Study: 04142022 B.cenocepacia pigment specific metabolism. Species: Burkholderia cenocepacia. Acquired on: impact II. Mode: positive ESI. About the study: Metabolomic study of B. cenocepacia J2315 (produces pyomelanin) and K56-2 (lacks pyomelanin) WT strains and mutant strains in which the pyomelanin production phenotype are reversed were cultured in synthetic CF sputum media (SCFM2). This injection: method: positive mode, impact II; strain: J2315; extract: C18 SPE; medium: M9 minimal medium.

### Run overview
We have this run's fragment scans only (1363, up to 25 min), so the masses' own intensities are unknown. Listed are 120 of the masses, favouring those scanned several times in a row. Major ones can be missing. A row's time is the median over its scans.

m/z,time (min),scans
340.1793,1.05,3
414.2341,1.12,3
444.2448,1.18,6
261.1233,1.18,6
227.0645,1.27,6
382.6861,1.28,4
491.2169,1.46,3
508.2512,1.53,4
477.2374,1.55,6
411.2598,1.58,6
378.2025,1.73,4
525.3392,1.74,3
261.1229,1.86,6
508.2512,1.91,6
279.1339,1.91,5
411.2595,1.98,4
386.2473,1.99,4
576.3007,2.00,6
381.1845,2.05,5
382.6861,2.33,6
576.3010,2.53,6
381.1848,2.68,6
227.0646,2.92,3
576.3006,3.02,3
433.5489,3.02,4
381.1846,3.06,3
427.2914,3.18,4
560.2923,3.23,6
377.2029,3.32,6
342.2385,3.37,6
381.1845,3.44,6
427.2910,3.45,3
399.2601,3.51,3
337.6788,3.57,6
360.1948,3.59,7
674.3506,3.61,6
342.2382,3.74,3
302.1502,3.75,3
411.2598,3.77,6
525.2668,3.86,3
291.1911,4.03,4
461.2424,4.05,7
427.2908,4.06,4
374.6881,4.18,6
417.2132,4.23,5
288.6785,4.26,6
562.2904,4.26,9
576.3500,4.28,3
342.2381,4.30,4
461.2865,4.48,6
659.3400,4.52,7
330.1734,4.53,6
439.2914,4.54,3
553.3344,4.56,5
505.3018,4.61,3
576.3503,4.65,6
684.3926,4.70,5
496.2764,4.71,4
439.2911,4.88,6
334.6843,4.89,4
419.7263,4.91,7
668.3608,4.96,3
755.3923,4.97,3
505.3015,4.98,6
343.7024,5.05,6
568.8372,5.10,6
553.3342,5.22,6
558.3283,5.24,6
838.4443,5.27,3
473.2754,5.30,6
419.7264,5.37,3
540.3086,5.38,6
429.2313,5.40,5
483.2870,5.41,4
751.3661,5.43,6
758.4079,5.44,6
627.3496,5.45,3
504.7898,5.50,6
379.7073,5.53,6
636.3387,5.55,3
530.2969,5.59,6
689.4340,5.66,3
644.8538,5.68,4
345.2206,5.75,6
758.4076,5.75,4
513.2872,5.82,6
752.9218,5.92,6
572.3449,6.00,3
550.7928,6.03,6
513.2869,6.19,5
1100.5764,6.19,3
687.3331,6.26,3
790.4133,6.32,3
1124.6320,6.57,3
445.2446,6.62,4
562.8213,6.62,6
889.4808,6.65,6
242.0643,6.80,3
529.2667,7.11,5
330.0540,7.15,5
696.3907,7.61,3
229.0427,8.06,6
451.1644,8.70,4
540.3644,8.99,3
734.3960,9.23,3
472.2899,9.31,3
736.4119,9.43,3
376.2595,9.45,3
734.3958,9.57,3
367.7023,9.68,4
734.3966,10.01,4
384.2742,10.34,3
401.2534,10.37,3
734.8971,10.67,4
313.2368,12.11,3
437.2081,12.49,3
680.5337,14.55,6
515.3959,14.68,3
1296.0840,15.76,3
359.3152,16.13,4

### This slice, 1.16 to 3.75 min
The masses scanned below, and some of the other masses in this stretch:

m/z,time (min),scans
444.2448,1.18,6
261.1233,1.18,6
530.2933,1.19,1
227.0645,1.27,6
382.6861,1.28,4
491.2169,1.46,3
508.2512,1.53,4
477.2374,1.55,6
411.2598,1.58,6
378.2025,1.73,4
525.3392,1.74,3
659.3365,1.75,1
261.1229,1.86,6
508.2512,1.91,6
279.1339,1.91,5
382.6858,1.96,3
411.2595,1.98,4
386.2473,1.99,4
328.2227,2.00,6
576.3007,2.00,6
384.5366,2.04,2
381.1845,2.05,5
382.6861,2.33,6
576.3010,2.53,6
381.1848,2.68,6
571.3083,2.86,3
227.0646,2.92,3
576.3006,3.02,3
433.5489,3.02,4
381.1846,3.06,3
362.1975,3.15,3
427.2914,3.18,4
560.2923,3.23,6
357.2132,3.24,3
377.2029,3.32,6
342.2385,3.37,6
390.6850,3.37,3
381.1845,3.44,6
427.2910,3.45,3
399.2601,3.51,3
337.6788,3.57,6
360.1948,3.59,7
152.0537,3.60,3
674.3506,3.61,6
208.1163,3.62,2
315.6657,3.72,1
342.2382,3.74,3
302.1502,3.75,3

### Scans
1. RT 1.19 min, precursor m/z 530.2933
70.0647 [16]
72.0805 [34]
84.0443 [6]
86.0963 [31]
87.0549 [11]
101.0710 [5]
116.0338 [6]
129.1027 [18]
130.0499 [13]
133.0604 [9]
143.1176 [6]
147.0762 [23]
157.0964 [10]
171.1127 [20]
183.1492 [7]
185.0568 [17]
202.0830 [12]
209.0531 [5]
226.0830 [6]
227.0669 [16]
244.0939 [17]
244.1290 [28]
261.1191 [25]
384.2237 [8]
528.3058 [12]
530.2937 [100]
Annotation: [M+H]+ of C22H39N7O8; a weak lead is CCC(C)C(N)C(=O)NCC(=O)NC(C(=O)NC(CC(N)=O)C(=O)NC(CCC(N)=O)C(=O)O)C(C)C or something close to it. Likely class: Polypeptides.
Candidates for C22H39N7O8 [M+H]+, with the chance of each: CCC(C)C(N)C(=O)NCC(=O)NC(C(=O)NC(CC(N)=O)C(=O)NC(CCC(N)=O)C(=O)O)C(C)C (0.31) | none of these (0.69)
Peaks: 70.0647 = C4H8N+ | 72.0805 = C4H10N+ | 84.0443 = C4H6NO+ | 86.0963 = C5H12N+ | 87.0549 = C3H7N2O+ | 101.0710 = C4H9N2O+ | 116.0338 = C4H6NO3+ | 129.1027 = C6H13N2O+ | 130.0499 = C5H8NO3+ | 133.0604 = C4H9N2O3+ | 143.1176 = C7H15N2O+ | 147.0762 = C5H11N2O3+ | 157.0964 = C7H13N2O2+ | 171.1127 = C8H15N2O2+ | 183.1492 = C10H19N2O+ | 185.0568 = C8H5N6+ | 202.0830 = C8H8N7+ | 226.0830 = C10H8N7+ | 227.0669 = C10H7N6O+ | 244.0939 = C10H10N7O+ | 261.1191 = C9H17N4O5+ | 384.2237 = C17H30N5O5+ | 530.2937 = precursor

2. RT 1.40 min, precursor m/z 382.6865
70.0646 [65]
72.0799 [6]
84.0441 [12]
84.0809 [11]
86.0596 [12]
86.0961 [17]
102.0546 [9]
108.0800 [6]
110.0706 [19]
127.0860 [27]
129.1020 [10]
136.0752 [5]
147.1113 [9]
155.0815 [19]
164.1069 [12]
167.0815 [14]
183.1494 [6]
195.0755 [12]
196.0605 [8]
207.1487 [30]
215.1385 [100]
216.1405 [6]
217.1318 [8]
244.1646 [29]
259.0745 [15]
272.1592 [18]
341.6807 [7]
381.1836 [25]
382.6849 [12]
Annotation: Low-mass fragments fit 167.0815 C8H11N2O2+, 164.1069 C10H14NO+, 155.0815 C7H11N2O2+, 136.0752 C8H10NO+, 129.1020 C6H13N2O+, 127.0860 C6H11N2O+, 110.0706 C5H8N3+, 108.0800 C7H10N+, 102.0546 C4H8NO2+, 86.0961 C5H12N+, 86.0596 C4H8NO+, 84.0809 C5H10N+, 84.0441 C4H6NO+, 70.0646 C4H8N+. Often a marker: 110.0706 (histidine immonium), 86.0961 (leucine or isoleucine immonium), 70.0646 (proline immonium); isomers are possible.

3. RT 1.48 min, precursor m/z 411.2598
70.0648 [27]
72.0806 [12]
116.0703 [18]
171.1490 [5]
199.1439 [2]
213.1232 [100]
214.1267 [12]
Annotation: Likely CC(C)C(N)C(=O)NC(C(=O)N1CCCC1C(=O)N1CCCC1C(=O)O)C(C)C or a close isomer (C20H34N4O5, [M+H]+). Likely class: Polypeptides.
Peaks: 70.0648 = C4H8N+ | 72.0806 = C4H10N+ | 116.0703 = C5H10NO2+ | 171.1490 = C9H19N2O+ | 213.1232 = C10H17N2O3+

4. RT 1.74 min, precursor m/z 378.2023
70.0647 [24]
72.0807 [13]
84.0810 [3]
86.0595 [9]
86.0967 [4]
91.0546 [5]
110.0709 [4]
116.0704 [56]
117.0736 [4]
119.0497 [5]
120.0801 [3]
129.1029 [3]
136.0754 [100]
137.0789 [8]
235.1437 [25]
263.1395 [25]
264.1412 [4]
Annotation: Likely formula C19H27N3O5 ([M+H]+, ion C19H28N3O5+). Likely class: Carboxylic acids and derivatives.
Candidates for C19H27N3O5 [M+H]+, with the chance of each: Val-Tyr-Pro, CC(C)C(N)C(=O)NC(Cc1ccc(O)cc1)C(=O)N1CCCC1C(=O)O (0.27) | Tyr-Val-Pro, CC(C)C(NC(=O)C(N)Cc1ccc(O)cc1)C(=O)N1CCCC1C(=O)O (0.20) | none of these (0.53)
Peaks: 70.0647 = C4H8N+ | 72.0807 = C4H10N+ | 86.0595 = C4H8NO+ | 91.0546 = C7H7+ | 110.0709 = C5H8N3+ | 116.0704 = C5H10NO2+ | 119.0497 = C8H7O+ | 136.0754 = C8H10NO+ | 235.1437 = C13H19N2O2+

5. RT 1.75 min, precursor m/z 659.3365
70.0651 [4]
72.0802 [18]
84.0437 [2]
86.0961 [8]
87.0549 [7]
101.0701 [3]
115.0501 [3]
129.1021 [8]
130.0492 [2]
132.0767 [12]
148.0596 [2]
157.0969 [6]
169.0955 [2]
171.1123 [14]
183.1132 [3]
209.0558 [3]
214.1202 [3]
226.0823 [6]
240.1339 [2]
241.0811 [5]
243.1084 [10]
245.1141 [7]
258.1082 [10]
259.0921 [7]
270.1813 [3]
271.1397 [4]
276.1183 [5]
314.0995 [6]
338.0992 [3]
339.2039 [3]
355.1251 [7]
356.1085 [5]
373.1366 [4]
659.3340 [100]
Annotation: Likely formula C27H46N8O11 ([M+H]+, ion C27H47N8O11+).
Peaks: 70.0651 = C4H8N+ | 72.0802 = C4H10N+ | 84.0437 = C4H6NO+ | 86.0961 = C5H12N+ | 87.0549 = C3H7N2O+ | 101.0701 = C4H9N2O+ | 115.0501 = C4H7N2O2+ | 129.1021 = C6H13N2O+ | 130.0492 = C5H8NO3+ | 132.0767 = C4H10N3O2+ | 148.0596 = C5H10NO4+ | 157.0969 = C7H13N2O2+ | 169.0955 = C6H11N5O+• | 171.1123 = C8H15N2O2+ | 183.1132 = C9H15N2O2+ | 240.1339 = C11H18N3O3+ | 241.0811 = C10H13N2O5+ | 243.1084 = C9H15N4O4+ | 245.1141 = C11H13N6O+ | 270.1813 = C13H24N3O3+ | 276.1183 = C10H18N3O6+ | 314.0995 = C13H12N7O3+ | 338.0992 = C15H12N7O3+ | 339.2039 = C17H23N8+ | 373.1366 = C16H23NO9+• | 659.3340 = precursor

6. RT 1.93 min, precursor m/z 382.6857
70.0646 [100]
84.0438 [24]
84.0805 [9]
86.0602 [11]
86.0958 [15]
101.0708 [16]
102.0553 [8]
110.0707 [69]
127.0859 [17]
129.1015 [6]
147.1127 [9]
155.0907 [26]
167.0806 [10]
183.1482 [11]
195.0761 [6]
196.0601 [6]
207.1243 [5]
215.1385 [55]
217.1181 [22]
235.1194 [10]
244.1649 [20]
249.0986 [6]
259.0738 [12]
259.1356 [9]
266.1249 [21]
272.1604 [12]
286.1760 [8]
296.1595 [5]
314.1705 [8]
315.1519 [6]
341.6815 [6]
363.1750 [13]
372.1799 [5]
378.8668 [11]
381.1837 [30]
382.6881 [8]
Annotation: Low-mass fragments fit 147.1127 C6H15N2O2+, 127.0859 C6H11N2O+, 110.0707 C5H8N3+, 102.0553 C4H8NO2+, 101.0708 C4H9N2O+, 86.0958 C5H12N+, 86.0602 C4H8NO+, 84.0805 C5H10N+, 84.0438 C4H6NO+, 70.0646 C4H8N+. Often a marker: 110.0707 (histidine immonium), 84.0438 (glutamate or glutamine fragment), 70.0646 (proline immonium); isomers are possible.

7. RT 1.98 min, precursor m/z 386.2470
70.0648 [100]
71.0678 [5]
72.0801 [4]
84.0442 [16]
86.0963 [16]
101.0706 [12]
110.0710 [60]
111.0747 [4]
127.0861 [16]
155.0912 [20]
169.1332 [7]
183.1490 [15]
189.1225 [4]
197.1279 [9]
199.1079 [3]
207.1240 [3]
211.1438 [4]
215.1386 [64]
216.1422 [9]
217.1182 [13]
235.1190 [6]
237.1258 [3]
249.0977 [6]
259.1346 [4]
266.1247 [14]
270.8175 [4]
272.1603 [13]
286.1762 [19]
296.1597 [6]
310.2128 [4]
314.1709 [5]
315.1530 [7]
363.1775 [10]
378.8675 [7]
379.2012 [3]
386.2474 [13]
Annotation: Likely formula C18H32N4O5 ([M+H]+, ion C18H33N4O5+). The selected precursor is its M+1 isotope peak.

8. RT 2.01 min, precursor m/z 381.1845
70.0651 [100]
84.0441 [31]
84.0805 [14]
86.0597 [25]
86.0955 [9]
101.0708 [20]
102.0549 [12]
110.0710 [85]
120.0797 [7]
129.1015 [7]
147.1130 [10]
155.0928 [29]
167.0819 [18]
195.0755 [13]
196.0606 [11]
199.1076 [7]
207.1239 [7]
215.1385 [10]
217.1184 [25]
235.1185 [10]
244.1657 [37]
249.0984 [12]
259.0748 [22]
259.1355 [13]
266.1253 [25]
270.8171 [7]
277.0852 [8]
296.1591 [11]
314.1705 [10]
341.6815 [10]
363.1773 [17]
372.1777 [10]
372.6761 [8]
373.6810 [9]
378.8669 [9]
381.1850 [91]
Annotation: Low-mass fragments fit 147.1130 C6H15N2O2+, 129.1015 C6H13N2O+, 110.0710 C5H8N3+, 102.0549 C4H8NO2+, 101.0708 C4H9N2O+, 86.0597 C4H8NO+, 84.0805 C5H10N+, 84.0441 C4H6NO+, 70.0651 C4H8N+. Often a marker: 110.0710 (histidine immonium), 84.0441 (glutamate or glutamine fragment), 70.0651 (proline immonium); isomers are possible.

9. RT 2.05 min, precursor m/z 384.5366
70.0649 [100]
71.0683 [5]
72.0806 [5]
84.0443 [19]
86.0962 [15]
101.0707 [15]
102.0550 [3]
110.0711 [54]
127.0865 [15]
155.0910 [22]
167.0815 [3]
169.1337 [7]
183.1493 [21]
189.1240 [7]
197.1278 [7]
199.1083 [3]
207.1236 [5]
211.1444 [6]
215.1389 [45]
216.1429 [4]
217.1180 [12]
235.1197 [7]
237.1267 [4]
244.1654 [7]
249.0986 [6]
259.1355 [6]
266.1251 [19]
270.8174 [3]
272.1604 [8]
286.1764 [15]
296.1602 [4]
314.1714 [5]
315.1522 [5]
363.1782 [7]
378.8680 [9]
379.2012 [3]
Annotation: Low-mass fragments fit 169.1337 C9H17N2O+, 127.0865 C6H11N2O+, 110.0711 C5H8N3+, 101.0707 C4H9N2O+, 86.0962 C5H12N+, 84.0443 C4H6NO+, 70.0649 C4H8N+. Often a marker: 110.0711 (histidine immonium), 86.0962 (leucine or isoleucine immonium), 84.0443 (glutamate or glutamine fragment); isomers are possible.

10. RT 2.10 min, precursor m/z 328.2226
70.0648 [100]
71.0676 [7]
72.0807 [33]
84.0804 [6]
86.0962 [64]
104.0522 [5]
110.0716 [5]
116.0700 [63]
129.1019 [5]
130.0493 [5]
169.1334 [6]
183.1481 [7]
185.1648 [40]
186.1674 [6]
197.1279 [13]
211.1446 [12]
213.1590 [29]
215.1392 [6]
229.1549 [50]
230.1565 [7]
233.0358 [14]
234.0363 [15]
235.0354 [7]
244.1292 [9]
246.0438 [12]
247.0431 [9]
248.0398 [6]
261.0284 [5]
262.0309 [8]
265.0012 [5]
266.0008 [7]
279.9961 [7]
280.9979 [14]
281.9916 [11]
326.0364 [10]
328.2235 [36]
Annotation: Likely formula C16H29N3O4 ([M+H]+, ion C16H30N3O4+). Likely class: Carboxylic acids and derivatives.
Candidates for C16H29N3O4 [M+H]+, with the chance of each: Ile-Val-Pro, CCC(C)C(N)C(=O)NC(C(=O)N1CCCC1C(=O)O)C(C)C (0.14) | Leu-Val-Pro, CC(C)CC(N)C(=O)NC(C(=O)N1CCCC1C(=O)O)C(C)C (0.06) | Val-Ile-Pro, CCC(C)C(NC(=O)C(N)C(C)C)C(=O)N1CCCC1C(=O)O (0.06) | none of these (0.74)
Peaks: 70.0648 = C4H8N+ | 72.0807 = C4H10N+ | 84.0804 = C5H10N+ | 86.0962 = C5H12N+ | 110.0716 = C5H8N3+ | 116.0700 = C5H10NO2+ | 129.1019 = C6H13N2O+ | 130.0493 = C5H8NO3+ | 169.1334 = C9H17N2O+ | 183.1481 = C10H19N2O+ | 185.1648 = C10H21N2O+ | 197.1279 = C10H17N2O2+ | 213.1590 = C11H21N2O2+ | 215.1392 = C10H19N2O3+ | 229.1549 = C11H21N2O3+ loss of C5H9NO | 244.1292 = C10H18N3O4+ loss of C6H12 | 328.2235 = precursor

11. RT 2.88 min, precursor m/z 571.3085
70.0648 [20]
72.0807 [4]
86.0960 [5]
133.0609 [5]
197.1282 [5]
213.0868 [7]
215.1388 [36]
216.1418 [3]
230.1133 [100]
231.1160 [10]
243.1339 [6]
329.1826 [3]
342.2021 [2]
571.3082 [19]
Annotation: Low-mass fragments fit 86.0960 C5H12N+, 70.0648 C4H8N+. Often a marker: 70.0648 (proline immonium); isomers are possible.

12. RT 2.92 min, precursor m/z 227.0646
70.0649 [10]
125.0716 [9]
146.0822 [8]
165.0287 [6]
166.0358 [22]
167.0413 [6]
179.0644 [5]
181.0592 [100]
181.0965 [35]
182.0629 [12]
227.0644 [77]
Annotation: Losses from the precursor: CH2O2 to 181.0592. Low-mass fragments fit 70.0649 C4H8N+.

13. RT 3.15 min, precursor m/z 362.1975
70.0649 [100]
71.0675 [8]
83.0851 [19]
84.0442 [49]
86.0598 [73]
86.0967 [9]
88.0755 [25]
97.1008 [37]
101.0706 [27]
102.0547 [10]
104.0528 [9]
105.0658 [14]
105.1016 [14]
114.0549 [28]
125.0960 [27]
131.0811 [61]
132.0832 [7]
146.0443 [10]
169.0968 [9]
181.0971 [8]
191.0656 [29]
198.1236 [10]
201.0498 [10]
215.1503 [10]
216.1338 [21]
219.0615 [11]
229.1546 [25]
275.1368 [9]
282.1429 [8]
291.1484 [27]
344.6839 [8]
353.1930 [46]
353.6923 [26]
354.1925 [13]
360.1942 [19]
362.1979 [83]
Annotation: Low-mass fragments fit 131.0811 C5H11N2O2+, 125.0960 C8H13O+, 114.0549 C5H8NO2+, 105.1016 C4H13N2O+, 105.0658 C3H9N2O2+, 102.0547 C4H8NO2+, 101.0706 C4H9N2O+, 97.1008 C7H13+, 88.0755 C4H10NO+, 86.0967 C5H12N+, 86.0598 C4H8NO+, 84.0442 C4H6NO+, 83.0851 C6H11+, 70.0649 C4H8N+. Often a marker: 84.0442 (glutamate or glutamine fragment), 70.0649 (proline immonium); isomers are possible.

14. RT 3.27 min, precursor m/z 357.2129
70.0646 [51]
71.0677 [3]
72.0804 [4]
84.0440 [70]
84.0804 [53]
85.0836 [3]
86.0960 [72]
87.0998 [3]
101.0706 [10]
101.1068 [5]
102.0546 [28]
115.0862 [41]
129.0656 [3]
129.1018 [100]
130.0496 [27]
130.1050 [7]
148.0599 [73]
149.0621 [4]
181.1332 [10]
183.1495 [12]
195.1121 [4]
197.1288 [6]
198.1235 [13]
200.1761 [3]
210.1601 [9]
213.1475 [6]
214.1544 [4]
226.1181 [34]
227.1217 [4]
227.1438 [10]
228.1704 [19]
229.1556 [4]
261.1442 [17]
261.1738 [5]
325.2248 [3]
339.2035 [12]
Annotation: Likely formula C16H28N4O5 ([M+H]+, ion C16H29N4O5+).
Peaks: 70.0646 = C4H8N+ | 84.0440 = C4H6NO+ | 84.0804 = C5H10N+ | 86.0960 = C5H12N+ | 101.0706 = C4H9N2O+ | 101.1068 = C5H13N2+ | 102.0546 = C4H8NO2+ | 115.0862 = C5H11N2O+ | 129.1018 = C6H13N2O+ | 130.0496 = C5H8NO3+ | 148.0599 = C5H10NO4+ | 181.1332 = C10H17N2O+ | 183.1495 = C10H19N2O+ | 197.1288 = C10H17N2O2+ | 198.1235 = C9H16N3O2+ | 210.1601 = C11H20N3O+ | 213.1475 = C12H21O3+ | 226.1181 = C10H16N3O3+ | 228.1704 = C11H22N3O2+ | 261.1442 = C11H21N2O5+ loss of C5H8N2

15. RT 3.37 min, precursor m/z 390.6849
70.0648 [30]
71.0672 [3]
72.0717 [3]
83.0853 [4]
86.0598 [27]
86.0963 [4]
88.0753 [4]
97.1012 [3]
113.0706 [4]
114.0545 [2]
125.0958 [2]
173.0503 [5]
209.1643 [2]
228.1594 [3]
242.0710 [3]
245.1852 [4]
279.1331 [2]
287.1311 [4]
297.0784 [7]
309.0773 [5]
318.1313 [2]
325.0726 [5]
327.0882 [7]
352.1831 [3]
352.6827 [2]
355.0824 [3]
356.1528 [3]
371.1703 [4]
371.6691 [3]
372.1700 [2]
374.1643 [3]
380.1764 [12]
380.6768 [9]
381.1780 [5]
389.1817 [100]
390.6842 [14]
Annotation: Low-mass fragments fit 86.0598 C4H8NO+, 70.0648 C4H8N+. Often a marker: 70.0648 (proline immonium); isomers are possible.

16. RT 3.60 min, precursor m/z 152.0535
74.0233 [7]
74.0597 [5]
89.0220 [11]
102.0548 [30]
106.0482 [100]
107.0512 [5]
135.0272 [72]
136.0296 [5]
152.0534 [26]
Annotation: Losses from the precursor: NH3 to 135.0272, CH2O2 to 106.0482. Low-mass fragments fit 102.0548 C4H8NO2+, 74.0597 C3H8NO+, 74.0233 C2H4NO2+.

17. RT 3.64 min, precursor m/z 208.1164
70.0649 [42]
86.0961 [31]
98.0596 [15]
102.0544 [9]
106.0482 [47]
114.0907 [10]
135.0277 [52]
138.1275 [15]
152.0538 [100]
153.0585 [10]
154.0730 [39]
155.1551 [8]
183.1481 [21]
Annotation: Losses from the precursor: C4H8 to 152.0538. Low-mass fragments fit 138.1275 C9H16N+, 114.0907 C6H12NO+, 102.0544 C4H8NO2+, 86.0961 C5H12N+, 70.0649 C4H8N+. Often a marker: 86.0961 (leucine or isoleucine immonium), 70.0649 (proline immonium); isomers are possible.

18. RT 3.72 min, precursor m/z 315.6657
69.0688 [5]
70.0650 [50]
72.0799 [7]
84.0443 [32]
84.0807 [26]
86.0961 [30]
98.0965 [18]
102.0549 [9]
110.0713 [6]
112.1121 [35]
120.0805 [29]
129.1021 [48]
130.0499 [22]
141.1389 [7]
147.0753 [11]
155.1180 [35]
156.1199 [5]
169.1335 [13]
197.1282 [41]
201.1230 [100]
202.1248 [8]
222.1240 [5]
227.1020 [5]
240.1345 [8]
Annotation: Low-mass fragments fit 112.1121 C7H14N+, 110.0713 C5H8N3+, 102.0549 C4H8NO2+, 98.0965 C6H12N+, 86.0961 C5H12N+, 84.0807 C5H10N+, 84.0443 C4H6NO+, 70.0650 C4H8N+. Often a marker: 86.0961 (leucine or isoleucine immonium), 84.0807 (lysine or pipecolate immonium), 84.0443 (glutamate or glutamine fragment); isomers are possible.

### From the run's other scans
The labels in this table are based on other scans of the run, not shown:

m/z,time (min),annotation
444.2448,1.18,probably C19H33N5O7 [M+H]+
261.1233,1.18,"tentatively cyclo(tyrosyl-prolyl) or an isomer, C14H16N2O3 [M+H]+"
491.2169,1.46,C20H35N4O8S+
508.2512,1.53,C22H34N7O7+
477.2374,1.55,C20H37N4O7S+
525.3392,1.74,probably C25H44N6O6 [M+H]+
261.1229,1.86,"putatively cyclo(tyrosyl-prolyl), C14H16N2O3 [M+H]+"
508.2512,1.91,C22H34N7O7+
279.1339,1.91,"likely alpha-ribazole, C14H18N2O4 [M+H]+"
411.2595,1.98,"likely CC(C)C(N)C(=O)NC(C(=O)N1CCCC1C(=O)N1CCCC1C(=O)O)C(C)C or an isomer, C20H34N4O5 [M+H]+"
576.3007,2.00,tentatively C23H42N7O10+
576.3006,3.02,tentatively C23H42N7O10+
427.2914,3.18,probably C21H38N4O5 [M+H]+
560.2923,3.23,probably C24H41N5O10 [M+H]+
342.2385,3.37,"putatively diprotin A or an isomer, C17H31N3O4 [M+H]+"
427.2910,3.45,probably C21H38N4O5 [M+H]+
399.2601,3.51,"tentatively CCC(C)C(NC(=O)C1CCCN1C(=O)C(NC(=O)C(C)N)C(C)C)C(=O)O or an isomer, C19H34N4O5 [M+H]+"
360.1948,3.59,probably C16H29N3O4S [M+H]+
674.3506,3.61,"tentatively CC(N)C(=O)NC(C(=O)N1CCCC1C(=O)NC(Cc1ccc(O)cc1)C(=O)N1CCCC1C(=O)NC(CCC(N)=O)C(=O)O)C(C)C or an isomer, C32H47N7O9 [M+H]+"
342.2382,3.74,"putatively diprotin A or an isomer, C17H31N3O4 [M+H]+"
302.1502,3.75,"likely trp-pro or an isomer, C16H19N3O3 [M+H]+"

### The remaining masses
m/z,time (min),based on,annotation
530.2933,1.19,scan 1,"tentatively CCC(C)C(N)C(=O)NCC(=O)NC(C(=O)NC(CC(N)=O)C(=O)NC(CCC(N)=O)C(=O)O)C(C)C or an isomer, C22H39N7O8 [M+H]+"
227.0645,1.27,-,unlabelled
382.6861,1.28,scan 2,unlabelled
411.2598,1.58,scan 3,"likely CC(C)C(N)C(=O)NC(C(=O)N1CCCC1C(=O)N1CCCC1C(=O)O)C(C)C or an isomer, C20H34N4O5 [M+H]+"
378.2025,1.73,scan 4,probably C19H27N3O5 [M+H]+
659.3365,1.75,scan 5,probably C27H46N8O11 [M+H]+
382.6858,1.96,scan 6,unlabelled
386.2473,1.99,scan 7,perhaps an isotope peak of C18H33N4O5+
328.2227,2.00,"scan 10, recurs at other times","probably C16H29N3O4 [M+H]+ (perhaps background, or a peak's tail)"
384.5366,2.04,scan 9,unlabelled
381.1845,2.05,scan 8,unlabelled
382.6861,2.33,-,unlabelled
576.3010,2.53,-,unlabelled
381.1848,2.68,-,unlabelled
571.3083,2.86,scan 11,unlabelled
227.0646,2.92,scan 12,unlabelled
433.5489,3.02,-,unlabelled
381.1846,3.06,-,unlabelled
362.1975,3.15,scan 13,unlabelled
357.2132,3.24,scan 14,probably C16H28N4O5 [M+H]+
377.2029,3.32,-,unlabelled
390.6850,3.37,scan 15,unlabelled
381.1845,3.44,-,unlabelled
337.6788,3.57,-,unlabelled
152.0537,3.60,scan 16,unlabelled
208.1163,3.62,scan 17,unlabelled
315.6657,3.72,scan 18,unlabelled